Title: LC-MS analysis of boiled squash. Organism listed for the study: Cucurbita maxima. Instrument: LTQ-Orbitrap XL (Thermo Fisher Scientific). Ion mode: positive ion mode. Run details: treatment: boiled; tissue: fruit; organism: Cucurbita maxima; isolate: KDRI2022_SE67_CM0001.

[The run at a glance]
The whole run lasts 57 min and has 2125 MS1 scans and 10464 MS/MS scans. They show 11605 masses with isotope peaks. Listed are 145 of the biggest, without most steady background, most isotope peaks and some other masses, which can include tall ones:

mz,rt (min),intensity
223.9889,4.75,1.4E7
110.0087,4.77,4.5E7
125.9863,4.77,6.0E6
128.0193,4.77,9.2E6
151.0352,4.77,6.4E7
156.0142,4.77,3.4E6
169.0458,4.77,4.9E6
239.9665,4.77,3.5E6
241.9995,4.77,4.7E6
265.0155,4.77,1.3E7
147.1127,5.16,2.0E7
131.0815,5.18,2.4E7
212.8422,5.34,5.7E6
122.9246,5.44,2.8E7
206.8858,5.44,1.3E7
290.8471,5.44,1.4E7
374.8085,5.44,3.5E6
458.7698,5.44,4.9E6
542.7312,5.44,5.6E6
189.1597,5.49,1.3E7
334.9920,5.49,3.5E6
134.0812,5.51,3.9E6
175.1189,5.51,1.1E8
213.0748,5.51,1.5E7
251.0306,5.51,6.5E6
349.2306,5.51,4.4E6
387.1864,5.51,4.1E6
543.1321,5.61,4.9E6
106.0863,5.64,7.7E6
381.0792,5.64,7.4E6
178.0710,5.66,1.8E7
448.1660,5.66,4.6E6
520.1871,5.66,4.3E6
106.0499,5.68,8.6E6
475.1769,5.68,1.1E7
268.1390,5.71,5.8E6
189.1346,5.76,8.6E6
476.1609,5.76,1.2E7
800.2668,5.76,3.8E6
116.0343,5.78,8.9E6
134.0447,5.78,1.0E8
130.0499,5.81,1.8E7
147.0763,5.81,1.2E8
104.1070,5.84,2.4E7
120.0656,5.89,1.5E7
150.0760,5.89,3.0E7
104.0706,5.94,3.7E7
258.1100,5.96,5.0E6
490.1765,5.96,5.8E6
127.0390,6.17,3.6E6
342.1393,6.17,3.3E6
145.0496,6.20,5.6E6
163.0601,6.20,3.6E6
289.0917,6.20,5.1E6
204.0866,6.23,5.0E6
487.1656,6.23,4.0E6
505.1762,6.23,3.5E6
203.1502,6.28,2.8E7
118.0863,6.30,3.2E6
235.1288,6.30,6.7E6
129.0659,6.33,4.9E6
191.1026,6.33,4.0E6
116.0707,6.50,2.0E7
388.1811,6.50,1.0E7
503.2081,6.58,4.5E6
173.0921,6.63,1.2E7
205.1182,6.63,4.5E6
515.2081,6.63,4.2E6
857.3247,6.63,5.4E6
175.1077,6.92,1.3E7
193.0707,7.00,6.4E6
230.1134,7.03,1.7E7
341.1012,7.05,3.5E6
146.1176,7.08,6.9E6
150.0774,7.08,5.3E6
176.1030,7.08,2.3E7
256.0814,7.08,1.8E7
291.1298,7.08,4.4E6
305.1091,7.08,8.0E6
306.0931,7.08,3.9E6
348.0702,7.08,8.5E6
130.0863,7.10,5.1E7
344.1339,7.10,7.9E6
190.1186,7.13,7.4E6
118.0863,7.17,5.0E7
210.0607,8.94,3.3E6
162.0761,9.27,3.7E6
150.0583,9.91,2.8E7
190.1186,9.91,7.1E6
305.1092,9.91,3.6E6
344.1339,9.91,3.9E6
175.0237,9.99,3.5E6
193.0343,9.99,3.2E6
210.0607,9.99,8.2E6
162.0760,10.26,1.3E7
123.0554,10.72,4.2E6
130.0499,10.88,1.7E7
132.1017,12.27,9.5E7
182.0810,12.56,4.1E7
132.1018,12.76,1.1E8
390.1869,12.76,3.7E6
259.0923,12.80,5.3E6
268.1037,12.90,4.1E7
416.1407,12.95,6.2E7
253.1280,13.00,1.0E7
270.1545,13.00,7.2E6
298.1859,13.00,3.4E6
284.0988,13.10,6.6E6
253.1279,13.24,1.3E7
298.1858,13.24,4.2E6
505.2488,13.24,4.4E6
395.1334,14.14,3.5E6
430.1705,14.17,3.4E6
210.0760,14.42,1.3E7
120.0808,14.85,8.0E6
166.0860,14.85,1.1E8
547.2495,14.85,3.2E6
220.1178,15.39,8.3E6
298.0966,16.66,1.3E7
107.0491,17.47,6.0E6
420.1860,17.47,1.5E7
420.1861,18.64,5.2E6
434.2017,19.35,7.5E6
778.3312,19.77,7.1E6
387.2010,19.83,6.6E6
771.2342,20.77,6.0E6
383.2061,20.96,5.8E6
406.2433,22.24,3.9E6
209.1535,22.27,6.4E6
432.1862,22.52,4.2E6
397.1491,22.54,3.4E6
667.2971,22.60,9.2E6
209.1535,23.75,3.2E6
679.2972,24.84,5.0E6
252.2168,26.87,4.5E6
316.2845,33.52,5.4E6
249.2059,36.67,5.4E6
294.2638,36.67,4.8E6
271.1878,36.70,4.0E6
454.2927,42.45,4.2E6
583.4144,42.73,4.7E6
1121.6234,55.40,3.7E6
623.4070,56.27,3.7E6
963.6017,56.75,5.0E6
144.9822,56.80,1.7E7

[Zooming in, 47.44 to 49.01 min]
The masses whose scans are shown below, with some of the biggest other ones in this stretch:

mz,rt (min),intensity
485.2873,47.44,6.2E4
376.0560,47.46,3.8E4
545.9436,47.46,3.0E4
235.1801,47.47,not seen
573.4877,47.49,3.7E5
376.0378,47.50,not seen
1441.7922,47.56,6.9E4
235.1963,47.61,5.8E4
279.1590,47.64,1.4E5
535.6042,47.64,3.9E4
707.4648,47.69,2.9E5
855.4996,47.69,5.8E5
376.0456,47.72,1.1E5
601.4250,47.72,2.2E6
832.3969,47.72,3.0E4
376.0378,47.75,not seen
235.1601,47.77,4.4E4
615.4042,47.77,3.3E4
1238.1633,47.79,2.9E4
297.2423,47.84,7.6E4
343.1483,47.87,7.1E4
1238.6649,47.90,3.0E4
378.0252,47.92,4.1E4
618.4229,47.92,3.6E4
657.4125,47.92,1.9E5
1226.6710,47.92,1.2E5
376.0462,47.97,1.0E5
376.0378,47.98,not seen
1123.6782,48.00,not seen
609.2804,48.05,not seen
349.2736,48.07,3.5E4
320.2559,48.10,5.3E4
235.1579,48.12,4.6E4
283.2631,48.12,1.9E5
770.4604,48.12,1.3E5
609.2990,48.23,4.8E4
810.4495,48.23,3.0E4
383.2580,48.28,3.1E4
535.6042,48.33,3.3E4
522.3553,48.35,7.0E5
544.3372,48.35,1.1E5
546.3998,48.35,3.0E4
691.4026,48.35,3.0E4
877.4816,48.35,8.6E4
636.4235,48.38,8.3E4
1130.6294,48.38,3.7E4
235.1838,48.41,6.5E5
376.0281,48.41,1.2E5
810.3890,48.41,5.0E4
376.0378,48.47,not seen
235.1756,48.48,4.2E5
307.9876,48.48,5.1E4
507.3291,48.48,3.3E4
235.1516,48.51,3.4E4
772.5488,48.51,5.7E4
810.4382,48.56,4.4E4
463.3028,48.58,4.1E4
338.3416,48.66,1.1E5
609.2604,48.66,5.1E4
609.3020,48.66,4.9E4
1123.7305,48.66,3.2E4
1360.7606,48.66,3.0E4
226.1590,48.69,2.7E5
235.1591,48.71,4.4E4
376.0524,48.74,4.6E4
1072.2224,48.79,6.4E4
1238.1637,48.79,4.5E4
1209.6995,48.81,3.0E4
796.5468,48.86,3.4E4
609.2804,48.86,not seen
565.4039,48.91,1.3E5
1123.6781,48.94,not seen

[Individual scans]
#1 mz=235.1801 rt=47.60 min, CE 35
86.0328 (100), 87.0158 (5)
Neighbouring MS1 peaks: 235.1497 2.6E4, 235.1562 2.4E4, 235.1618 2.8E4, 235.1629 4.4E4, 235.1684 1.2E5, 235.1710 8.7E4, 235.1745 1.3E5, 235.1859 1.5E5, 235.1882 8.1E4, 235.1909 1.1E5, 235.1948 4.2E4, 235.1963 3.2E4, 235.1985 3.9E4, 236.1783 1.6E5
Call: Best ion formula, uncertain: C14H23N2O+. Much of the strong signal is not assigned to this ion.

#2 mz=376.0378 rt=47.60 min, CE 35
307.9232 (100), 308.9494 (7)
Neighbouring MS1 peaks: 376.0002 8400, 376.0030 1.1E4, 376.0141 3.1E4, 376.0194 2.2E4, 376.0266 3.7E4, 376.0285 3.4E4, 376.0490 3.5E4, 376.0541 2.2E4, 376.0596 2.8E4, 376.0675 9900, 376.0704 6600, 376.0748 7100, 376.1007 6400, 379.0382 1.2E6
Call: The ion is C15H17Cl3N3O2+. A better scan would help confirm this. Much of the strong signal is not assigned to this ion.

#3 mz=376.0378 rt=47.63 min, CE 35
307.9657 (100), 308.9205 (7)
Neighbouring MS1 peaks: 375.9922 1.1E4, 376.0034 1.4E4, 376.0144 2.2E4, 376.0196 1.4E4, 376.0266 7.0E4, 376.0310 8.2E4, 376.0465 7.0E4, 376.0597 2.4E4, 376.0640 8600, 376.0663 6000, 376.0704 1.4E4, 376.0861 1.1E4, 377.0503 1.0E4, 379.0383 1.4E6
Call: [M+H]+ of C15H16Cl3N3O2, probably Prochloraz, CCCN(CCOc1c(Cl)cc(Cl)cc1Cl)C(=O)n1ccnc1. A better scan would help confirm this. Confidence 0.81.
Ranked candidates for C15H16Cl3N3O2 [M+H]+:
- Prochloraz, CCCN(CCOc1c(Cl)cc(Cl)cc1Cl)C(=O)n1ccnc1: 81%
- other: 19%

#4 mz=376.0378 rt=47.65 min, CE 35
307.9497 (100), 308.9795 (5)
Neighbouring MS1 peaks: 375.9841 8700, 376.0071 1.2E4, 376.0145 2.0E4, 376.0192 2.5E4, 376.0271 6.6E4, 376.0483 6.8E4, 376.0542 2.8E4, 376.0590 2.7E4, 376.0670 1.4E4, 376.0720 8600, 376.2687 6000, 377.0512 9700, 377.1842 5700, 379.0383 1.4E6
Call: Best ion formula, uncertain: C15H17Cl3N3O2+. A better scan would help confirm this. Much of the strong signal is not assigned to this ion.

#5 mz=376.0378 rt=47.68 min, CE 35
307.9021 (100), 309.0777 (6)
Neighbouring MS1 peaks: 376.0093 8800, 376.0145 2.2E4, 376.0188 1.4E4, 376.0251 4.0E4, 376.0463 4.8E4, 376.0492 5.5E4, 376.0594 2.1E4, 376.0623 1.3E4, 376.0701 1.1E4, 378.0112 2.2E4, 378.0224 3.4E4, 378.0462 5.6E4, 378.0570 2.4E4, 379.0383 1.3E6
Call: Best ion formula, uncertain: C15H17Cl3N3O2+. Much of the strong signal is not assigned to this ion.

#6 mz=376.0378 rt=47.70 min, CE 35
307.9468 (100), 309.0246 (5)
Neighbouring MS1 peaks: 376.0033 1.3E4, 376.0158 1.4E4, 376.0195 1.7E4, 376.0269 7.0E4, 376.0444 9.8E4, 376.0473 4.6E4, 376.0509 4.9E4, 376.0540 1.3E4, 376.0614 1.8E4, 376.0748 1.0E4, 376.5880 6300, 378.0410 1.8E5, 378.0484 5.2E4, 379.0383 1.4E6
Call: Best ion formula, uncertain: C15H17Cl3N3O2+. A better scan would help confirm this. Much of the strong signal is not assigned to this ion.

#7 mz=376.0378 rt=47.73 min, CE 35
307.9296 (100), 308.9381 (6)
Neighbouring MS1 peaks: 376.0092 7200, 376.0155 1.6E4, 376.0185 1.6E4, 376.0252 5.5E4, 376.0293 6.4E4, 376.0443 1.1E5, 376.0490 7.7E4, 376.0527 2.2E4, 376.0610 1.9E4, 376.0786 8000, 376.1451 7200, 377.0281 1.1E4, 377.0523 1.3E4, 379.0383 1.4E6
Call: The ion is C15H17Cl3N3O2+. A better scan would help confirm this. Much of the strong signal is not assigned to this ion.

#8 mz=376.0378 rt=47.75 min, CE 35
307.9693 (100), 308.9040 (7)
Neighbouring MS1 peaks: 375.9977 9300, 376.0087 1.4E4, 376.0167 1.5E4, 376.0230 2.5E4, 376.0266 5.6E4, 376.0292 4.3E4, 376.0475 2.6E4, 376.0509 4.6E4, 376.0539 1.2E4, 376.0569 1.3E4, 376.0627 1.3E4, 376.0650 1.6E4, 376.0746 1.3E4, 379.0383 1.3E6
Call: [M+H]+ of C15H16Cl3N3O2; best candidate, uncertain: Prochloraz, CCCN(CCOc1c(Cl)cc(Cl)cc1Cl)C(=O)n1ccnc1. Confidence 0.69. Class: Phenol ethers. A better scan would help confirm this.
Ranked candidates for C15H16Cl3N3O2 [M+H]+:
- Prochloraz, CCCN(CCOc1c(Cl)cc(Cl)cc1Cl)C(=O)n1ccnc1: 69%
- other: 31%

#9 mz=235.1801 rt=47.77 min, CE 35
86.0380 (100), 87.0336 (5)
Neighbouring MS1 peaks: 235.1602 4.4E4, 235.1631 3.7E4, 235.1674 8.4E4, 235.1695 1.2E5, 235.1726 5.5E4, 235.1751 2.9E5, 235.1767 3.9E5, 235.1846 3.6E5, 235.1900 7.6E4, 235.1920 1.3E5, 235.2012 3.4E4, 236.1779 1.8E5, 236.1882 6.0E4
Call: Best ion formula, uncertain: C14H23N2O+. Much of the strong signal is not assigned to this ion.

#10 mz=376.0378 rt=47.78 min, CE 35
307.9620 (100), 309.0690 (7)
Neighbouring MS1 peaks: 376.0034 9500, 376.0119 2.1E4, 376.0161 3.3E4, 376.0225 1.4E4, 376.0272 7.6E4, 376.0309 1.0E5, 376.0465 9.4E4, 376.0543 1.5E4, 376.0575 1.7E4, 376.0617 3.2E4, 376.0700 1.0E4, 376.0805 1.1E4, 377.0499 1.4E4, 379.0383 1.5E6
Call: Best ion formula, uncertain: C15H17Cl3N3O2+. A better scan would help confirm this. Much of the strong signal is not assigned to this ion.

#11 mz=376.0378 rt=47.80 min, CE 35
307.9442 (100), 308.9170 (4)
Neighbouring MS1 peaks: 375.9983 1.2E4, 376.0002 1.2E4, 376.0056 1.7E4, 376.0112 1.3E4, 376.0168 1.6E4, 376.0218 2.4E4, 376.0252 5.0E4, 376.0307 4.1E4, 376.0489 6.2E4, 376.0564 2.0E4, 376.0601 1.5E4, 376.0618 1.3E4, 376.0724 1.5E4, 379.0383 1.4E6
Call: Best ion formula, uncertain: C15H17Cl3N3O2+. A better scan would help confirm this. Much of the strong signal is not assigned to this ion.

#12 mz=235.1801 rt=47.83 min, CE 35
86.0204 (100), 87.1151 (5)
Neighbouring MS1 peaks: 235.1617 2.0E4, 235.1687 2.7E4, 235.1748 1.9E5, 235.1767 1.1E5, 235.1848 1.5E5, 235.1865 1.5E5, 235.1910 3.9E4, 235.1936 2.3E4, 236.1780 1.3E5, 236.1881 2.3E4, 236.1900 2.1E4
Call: Best ion formula, uncertain: C14H23N2O+. Much of the strong signal is not assigned to this ion.

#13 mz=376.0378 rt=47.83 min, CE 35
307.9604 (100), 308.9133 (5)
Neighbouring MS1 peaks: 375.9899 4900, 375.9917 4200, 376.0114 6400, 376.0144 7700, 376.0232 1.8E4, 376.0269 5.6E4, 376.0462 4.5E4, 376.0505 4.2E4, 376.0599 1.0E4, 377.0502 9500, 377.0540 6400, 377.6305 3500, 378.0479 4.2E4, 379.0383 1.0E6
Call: Best ion formula, uncertain: C15H17Cl3N3O2+. A better scan would help confirm this. Much of the strong signal is not assigned to this ion.

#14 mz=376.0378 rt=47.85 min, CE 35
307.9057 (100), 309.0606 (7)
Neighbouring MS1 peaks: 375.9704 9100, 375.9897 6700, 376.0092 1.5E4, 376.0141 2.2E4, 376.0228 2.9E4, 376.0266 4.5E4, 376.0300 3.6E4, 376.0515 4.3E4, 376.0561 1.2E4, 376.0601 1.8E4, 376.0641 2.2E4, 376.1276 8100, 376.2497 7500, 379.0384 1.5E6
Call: The ion is C15H17Cl3N3O2+. A better scan would help confirm this. Much of the strong signal is not assigned to this ion.

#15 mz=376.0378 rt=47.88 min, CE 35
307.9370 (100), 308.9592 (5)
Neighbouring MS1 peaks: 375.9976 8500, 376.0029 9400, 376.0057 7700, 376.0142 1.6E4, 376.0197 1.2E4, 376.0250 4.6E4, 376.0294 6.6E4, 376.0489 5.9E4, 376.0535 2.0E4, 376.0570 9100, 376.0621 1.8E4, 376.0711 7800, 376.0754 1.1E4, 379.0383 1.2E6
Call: The ion is C15H17Cl3N3O2+. A better scan would help confirm this. Much of the strong signal is not assigned to this ion.

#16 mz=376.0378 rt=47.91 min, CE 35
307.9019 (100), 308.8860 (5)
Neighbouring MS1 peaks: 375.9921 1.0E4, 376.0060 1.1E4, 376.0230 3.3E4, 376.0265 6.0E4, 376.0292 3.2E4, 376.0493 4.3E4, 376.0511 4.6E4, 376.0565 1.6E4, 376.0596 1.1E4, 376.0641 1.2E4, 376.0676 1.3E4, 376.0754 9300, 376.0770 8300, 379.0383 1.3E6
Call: The ion is C15H17Cl3N3O2+. A better scan would help confirm this. Much of the strong signal is not assigned to this ion.

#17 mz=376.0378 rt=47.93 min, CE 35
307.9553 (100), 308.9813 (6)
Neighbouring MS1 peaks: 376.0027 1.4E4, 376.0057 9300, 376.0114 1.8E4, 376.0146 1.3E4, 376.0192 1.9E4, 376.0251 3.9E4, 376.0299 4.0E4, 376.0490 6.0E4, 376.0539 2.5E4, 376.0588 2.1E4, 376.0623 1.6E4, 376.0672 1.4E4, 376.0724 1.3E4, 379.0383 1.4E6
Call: Best ion formula, uncertain: C15H17Cl3N3O2+. A better scan would help confirm this. Much of the strong signal is not assigned to this ion.

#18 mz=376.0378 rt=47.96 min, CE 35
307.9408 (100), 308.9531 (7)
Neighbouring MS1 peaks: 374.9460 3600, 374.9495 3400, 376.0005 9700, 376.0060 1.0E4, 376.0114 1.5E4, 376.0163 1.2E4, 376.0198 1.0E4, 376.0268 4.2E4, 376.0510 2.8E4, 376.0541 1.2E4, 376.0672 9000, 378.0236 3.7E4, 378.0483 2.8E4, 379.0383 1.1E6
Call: Best ion formula, uncertain: C15H17Cl3N3O2+. A better scan would help confirm this. Much of the strong signal is not assigned to this ion.

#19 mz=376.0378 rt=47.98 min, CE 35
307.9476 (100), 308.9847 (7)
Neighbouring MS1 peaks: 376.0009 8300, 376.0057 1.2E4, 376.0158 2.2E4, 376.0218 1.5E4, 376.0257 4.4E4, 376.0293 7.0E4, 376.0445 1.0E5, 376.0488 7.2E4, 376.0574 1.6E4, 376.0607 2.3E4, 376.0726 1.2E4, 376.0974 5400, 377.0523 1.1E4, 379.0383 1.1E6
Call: Best ion formula, uncertain: C15H17Cl3N3O2+. A better scan would help confirm this. Much of the strong signal is not assigned to this ion.

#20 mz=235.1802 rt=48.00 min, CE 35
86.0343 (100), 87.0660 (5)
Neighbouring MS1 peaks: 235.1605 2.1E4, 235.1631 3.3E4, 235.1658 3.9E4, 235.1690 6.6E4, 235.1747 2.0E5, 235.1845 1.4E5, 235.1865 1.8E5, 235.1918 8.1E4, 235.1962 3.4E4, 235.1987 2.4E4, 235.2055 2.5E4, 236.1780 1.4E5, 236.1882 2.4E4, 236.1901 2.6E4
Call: Best ion formula, uncertain: C14H23N2O+. Much of the strong signal is not assigned to this ion.

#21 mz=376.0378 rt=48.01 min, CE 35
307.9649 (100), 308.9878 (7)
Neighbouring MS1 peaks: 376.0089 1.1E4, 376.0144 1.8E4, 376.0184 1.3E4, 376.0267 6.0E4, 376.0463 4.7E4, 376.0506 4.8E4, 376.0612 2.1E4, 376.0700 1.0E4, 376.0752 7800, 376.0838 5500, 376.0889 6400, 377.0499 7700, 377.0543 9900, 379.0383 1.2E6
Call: [M+H]+ of C15H16Cl3N3O2; best candidate, uncertain: Prochloraz, CCCN(CCOc1c(Cl)cc(Cl)cc1Cl)C(=O)n1ccnc1. A better scan would help confirm this. Confidence 0.69.
Ranked candidates for C15H16Cl3N3O2 [M+H]+:
- Prochloraz, CCCN(CCOc1c(Cl)cc(Cl)cc1Cl)C(=O)n1ccnc1: 69%
- other: 31%

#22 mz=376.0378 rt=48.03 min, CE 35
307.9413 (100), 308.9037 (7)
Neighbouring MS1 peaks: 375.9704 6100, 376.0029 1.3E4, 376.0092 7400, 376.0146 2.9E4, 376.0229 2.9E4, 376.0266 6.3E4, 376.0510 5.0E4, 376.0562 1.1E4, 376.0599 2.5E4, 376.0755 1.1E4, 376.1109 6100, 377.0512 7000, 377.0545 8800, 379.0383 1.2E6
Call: Best ion formula, uncertain: C15H17Cl3N3O2+. A better scan would help confirm this. Much of the strong signal is not assigned to this ion.

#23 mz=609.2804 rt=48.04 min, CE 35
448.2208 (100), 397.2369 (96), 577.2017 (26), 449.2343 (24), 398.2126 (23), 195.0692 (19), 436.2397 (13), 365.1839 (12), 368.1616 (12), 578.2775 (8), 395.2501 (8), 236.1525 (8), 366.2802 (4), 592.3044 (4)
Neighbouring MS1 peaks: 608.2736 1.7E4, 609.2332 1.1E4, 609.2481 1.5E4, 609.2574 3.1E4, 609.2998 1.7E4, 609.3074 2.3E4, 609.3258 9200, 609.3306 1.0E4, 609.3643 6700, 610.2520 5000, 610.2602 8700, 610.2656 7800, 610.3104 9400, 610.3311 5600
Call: Best ion formula, uncertain: C33H41N2O9+. Confidence 0.52.
Ranked candidates for C33H40N2O9 [M+H]+:
- Methoserpidine, COC(=O)C1C2CC3c4[nH]c5ccc(OC)cc5c4CCN3CC2CC(OC(=O)c2cc(OC)c(OC)c(OC)c2)C1OC: 23%
- Reserpine, COC(=O)C1C2CC3c4[nH]c5cc(OC)ccc5c4CCN3CC2CC(OC(=O)c2cc(OC)c(OC)c(OC)c2)C1OC: 5%
- other: 72%
Fragment ions:
- m/z 366.2802 C25H36NO+
- m/z 398.2126 C27H28NO2+
- m/z 449.2343 C28H33O5+

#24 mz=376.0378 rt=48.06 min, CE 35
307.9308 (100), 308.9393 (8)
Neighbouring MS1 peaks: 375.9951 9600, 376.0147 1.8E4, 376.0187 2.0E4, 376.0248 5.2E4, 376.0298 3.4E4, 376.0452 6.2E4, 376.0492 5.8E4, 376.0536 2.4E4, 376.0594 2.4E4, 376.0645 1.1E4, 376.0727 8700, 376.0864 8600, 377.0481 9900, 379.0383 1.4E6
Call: Best ion formula, uncertain: C15H17Cl3N3O2+. A better scan would help confirm this. Much of the strong signal is not assigned to this ion.

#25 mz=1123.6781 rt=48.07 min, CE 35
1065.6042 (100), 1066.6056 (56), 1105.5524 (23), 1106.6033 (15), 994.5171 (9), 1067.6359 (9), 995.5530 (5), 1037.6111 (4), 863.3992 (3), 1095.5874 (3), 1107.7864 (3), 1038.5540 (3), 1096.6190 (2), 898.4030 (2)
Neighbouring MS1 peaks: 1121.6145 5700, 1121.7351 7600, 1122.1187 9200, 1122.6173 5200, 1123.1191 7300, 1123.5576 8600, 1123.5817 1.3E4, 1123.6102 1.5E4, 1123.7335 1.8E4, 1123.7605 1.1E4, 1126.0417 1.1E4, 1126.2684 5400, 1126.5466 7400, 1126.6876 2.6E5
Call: [M+Na]+ of C60H92N8O11; a weak lead is Aureobasidin A, CCC(C)C1NC(=O)C2CCCN2C(=O)C(Cc2ccccc2)N(C)C(=O)C(Cc2ccccc2)NC(=O)C(C(C)C)N(C)C(=O)C(C(C)CC)OC(=O)C(C(C)(C)O)N(C)C(=O)C(CC(C)C)NC(=O)C(C(C)C)N(C)C1=O or something close to it. A better scan would help confirm this. Confidence 0.68.
Fragment ions:
- m/z 1065.6042 C56H82N8NaO11+ loss of C4H10

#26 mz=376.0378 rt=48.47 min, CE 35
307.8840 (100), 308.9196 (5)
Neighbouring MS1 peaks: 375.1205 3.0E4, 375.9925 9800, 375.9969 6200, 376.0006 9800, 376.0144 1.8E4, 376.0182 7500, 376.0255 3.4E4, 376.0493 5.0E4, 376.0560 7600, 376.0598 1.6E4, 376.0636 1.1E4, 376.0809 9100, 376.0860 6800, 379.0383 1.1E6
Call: The ion is C15H17Cl3N3O2+. A better scan would help confirm this. Much of the strong signal is not assigned to this ion.

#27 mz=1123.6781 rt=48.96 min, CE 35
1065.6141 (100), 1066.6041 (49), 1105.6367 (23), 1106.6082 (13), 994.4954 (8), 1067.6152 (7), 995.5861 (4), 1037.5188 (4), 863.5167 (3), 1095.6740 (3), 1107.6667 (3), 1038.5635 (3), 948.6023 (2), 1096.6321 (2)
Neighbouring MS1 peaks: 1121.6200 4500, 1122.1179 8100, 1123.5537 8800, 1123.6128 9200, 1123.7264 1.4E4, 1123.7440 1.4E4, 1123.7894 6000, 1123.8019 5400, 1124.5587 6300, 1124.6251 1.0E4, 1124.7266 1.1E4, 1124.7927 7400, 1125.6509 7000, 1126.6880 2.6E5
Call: [M+Na]+ of C60H92N8O11; a weak lead is Aureobasidin A, CCC(C)C1NC(=O)C2CCCN2C(=O)C(Cc2ccccc2)N(C)C(=O)C(Cc2ccccc2)NC(=O)C(C(C)C)N(C)C(=O)C(C(C)CC)OC(=O)C(C(C)(C)O)N(C)C(=O)C(CC(C)C)NC(=O)C(C(C)C)N(C)C1=O or something close to it. A better scan would help confirm this. Confidence 0.67.
Ranked candidates for C60H92N8O11 [M+Na]+:
- Aureobasidin A, CCC(C)C1NC(=O)C2CCCN2C(=O)C(Cc2ccccc2)N(C)C(=O)C(Cc2ccccc2)NC(=O)C(C(C)C)N(C)C(=O)C(C(C)CC)OC(=O)C(C(C)(C)O)N(C)C(=O)C(CC(C)C)NC(=O)C(C(C)C)N(C)C1=O: 14%
- other: 86%
Fragment ions:
- m/z 1067.6152 C56H84N8NaO11+ loss of C4H8

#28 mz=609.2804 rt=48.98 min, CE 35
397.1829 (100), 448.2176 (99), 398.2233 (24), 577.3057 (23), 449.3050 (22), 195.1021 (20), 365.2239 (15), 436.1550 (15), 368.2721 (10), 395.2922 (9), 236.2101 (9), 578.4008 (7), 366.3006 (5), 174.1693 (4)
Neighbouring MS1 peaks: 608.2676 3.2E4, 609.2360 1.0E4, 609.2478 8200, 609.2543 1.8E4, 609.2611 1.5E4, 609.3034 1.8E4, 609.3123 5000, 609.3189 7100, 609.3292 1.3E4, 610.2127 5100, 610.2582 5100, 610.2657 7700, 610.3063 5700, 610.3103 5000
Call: [M+H]+ of C33H40N2O9; best candidate, uncertain: Reserpine, COC(=O)C1C2CC3c4[nH]c5cc(OC)ccc5c4CCN3CC2CC(OC(=O)c2cc(OC)c(OC)c(OC)c2)C1OC. A better scan would help confirm this. Confidence 0.51.
Ranked candidates for C33H40N2O9 [M+H]+:
- Reserpine, COC(=O)C1C2CC3c4[nH]c5cc(OC)ccc5c4CCN3CC2CC(OC(=O)c2cc(OC)c(OC)c(OC)c2)C1OC: 51%
- Methoserpidine, COC(=O)C1C2CC3c4[nH]c5ccc(OC)cc5c4CCN3CC2CC(OC(=O)c2cc(OC)c(OC)c(OC)c2)C1OC: 9%
- other: 40%
Fragment ions:
- m/z 195.1021 C11H15O3+
- m/z 449.3050 C30H41O3+

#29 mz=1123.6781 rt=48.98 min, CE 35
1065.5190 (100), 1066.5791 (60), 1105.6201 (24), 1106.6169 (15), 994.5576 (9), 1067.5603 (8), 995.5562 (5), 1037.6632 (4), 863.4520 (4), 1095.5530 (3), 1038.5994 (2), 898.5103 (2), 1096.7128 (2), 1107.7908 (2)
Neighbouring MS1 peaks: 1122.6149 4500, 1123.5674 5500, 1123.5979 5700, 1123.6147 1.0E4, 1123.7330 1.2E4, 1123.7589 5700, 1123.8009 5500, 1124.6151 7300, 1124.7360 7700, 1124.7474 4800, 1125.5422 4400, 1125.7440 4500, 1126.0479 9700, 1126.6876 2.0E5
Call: Best ion formula, uncertain: C60H92N8NaO11+. A better scan would help confirm this. Much of the strong signal is not assigned to this ion.

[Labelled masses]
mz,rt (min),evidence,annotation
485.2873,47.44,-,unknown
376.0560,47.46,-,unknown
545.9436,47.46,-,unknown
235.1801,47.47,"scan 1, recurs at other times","tentatively C14H23N2O+ (the spectrum may be mixed) (not in the survey scan, so doubtful) (perhaps background, or a peak's tail)"
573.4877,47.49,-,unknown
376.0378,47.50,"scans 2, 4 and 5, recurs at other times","probably C15H17Cl3N3O2+ (the spectrum may be mixed) (not in the survey scan, so doubtful) (perhaps background, or a peak's tail)"
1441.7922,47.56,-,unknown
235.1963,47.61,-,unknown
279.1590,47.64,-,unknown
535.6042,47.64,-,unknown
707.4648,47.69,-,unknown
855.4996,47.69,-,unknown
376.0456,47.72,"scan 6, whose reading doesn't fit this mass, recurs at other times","unknown (perhaps background, or a peak's tail)"
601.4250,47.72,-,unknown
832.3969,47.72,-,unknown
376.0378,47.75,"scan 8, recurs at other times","tentatively Prochloraz, C15H16Cl3N3O2 [M+H]+ (not in the survey scan, so doubtful) (perhaps background, or a peak's tail)"
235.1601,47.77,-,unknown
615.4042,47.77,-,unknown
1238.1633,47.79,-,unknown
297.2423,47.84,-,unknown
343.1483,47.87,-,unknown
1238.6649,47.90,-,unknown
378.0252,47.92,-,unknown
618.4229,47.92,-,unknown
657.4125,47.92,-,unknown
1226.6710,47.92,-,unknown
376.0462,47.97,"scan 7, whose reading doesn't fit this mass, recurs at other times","unknown (perhaps background, or a peak's tail)"
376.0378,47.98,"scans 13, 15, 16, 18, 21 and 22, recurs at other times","tentatively Prochloraz, C15H16Cl3N3O2 [M+H]+ (not in the survey scan, so doubtful) (perhaps background, or a peak's tail)"
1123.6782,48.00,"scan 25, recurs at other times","tentatively Aureobasidin A or an isomer, C60H92N8O11 [M+Na]+ (not in the survey scan, so doubtful) (perhaps background, or a peak's tail)"
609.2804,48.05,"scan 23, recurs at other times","tentatively C33H41N2O9+ (not in the survey scan, so doubtful) (perhaps background, or a peak's tail)"
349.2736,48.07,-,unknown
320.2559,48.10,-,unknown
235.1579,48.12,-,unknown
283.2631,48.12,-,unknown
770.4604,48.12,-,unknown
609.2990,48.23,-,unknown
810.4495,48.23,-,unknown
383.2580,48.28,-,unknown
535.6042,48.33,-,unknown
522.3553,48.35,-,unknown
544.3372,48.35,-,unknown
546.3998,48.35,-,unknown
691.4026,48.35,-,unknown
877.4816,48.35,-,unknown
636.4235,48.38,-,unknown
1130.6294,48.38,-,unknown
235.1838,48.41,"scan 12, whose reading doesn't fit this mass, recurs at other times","unknown (perhaps background, or a peak's tail)"
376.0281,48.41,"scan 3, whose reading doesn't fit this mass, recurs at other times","unknown (perhaps background, or a peak's tail)"
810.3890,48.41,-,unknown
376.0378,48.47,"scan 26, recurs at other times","probably C15H17Cl3N3O2+ (the spectrum may be mixed) (not in the survey scan, so doubtful) (perhaps background, or a peak's tail)"
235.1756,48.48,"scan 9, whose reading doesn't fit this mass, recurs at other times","unknown (perhaps background, or a peak's tail)"
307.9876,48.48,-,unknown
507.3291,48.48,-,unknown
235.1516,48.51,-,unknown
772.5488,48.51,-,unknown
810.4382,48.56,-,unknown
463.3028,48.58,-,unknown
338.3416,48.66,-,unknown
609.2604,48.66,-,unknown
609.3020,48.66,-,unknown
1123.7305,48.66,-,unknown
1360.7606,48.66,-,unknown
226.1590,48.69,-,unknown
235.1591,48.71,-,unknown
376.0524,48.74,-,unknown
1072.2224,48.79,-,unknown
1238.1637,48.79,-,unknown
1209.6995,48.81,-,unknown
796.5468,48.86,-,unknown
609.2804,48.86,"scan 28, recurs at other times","tentatively Reserpine, C33H40N2O9 [M+H]+, often an added standard (not in the survey scan, so doubtful) (perhaps background, or a peak's tail)"
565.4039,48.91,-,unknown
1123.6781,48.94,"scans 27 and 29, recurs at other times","tentatively Aureobasidin A or an isomer, C60H92N8O11 [M+Na]+ (not in the survey scan, so doubtful) (perhaps background, or a peak's tail)"